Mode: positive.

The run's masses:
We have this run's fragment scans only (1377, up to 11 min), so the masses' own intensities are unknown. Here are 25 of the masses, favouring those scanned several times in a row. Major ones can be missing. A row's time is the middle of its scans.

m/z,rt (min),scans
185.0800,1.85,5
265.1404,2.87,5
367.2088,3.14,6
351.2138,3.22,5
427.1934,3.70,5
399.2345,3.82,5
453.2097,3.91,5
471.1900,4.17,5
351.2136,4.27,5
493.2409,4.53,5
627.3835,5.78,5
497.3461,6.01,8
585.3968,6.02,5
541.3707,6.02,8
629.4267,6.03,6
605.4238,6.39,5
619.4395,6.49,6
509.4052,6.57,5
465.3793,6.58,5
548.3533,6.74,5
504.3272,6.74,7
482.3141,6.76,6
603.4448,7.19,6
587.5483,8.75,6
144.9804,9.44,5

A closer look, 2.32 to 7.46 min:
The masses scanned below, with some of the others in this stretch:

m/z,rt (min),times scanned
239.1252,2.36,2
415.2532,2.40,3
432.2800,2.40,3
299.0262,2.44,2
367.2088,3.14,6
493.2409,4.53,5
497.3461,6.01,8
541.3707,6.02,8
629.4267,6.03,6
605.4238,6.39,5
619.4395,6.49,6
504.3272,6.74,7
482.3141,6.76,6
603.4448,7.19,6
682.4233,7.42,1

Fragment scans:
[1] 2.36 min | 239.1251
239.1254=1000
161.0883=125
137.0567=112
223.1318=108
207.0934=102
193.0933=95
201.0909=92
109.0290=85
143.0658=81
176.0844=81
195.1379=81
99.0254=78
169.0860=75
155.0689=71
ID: Tentative composition C11H20NaO4+. Another ion of the same compound would help confirm this.

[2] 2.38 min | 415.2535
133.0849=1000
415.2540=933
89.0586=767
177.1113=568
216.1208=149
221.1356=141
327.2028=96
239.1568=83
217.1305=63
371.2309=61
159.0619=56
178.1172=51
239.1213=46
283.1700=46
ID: Likely Nonaethylene glycol, OCCOCCOCCOCCOCCOCCOCCOCCOCCO (C18H38O10, [M+H]+). A better scan would help confirm this.
Fragment ions:
89.0586 = C4H9O2+ from *CCOCCO
133.0849 = C6H13O3+ from *CCOCCOCCO
177.1113 = C8H17O4+ from *CCOCCOCCOCCO
415.2540 = C18H39O10+ precursor
Candidates for C18H38O10 [M+H]+, with the chance of each:
Nonaethylene glycol, OCCOCCOCCOCCOCCOCCOCCOCCOCCO 0.90
not listed 0.10

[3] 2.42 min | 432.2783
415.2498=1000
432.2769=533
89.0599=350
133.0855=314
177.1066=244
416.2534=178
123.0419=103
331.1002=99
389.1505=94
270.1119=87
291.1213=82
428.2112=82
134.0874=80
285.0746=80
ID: Comes out with scan 2, and the two masses fit one molecule, C18H38O10, as [M+H]+ there and [M+NH4]+ here. Going by this scan only: Losses from the precursor: NH3 to 415.2498. By mass alone: 133.0855 C6H13O3+, 89.0599 C4H9O2+. No confident formula. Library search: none.

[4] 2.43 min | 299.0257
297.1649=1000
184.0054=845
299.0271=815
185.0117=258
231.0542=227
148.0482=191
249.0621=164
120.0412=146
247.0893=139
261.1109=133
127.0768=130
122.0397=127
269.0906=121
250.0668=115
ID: Tentative composition C10H11N4O3S2+. A better scan would help confirm this.

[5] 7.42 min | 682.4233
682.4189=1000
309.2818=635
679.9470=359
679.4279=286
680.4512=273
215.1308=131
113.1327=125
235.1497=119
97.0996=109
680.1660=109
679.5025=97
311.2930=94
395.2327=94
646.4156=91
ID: By mass alone: 113.1327 C8H17+. No confident formula. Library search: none.

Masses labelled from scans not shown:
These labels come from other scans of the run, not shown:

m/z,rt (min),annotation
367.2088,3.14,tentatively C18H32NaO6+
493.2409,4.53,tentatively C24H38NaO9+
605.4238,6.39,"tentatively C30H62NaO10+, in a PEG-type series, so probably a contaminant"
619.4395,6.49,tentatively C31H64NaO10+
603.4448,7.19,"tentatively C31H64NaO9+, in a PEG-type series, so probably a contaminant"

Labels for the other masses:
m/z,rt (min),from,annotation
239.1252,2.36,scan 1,tentatively C11H20NaO4+
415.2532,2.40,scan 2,"likely Nonaethylene glycol, C18H38O10 [M+H]+, usually a lab contaminant"
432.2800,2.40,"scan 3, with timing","probably [M+NH4]+ of the molecule that gives 415.2532 (likely Nonaethylene glycol), usually a lab contaminant"
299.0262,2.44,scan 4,tentatively C10H11N4O3S2+
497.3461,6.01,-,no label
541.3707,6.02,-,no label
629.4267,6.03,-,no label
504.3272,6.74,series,"probably an ethoxylated polymer, in a series 44.026 Da apart in neutral mass"
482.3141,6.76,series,"probably an ethoxylated polymer, in a series 44.026 Da apart in neutral mass"
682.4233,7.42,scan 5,no label

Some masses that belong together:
- At 2.40 min, 2 masses probably come from one molecule, likely Nonaethylene glycol (C18H38O10), usually a lab contaminant: 415.2532 [M+H]+ and 432.2800 [M+NH4]+.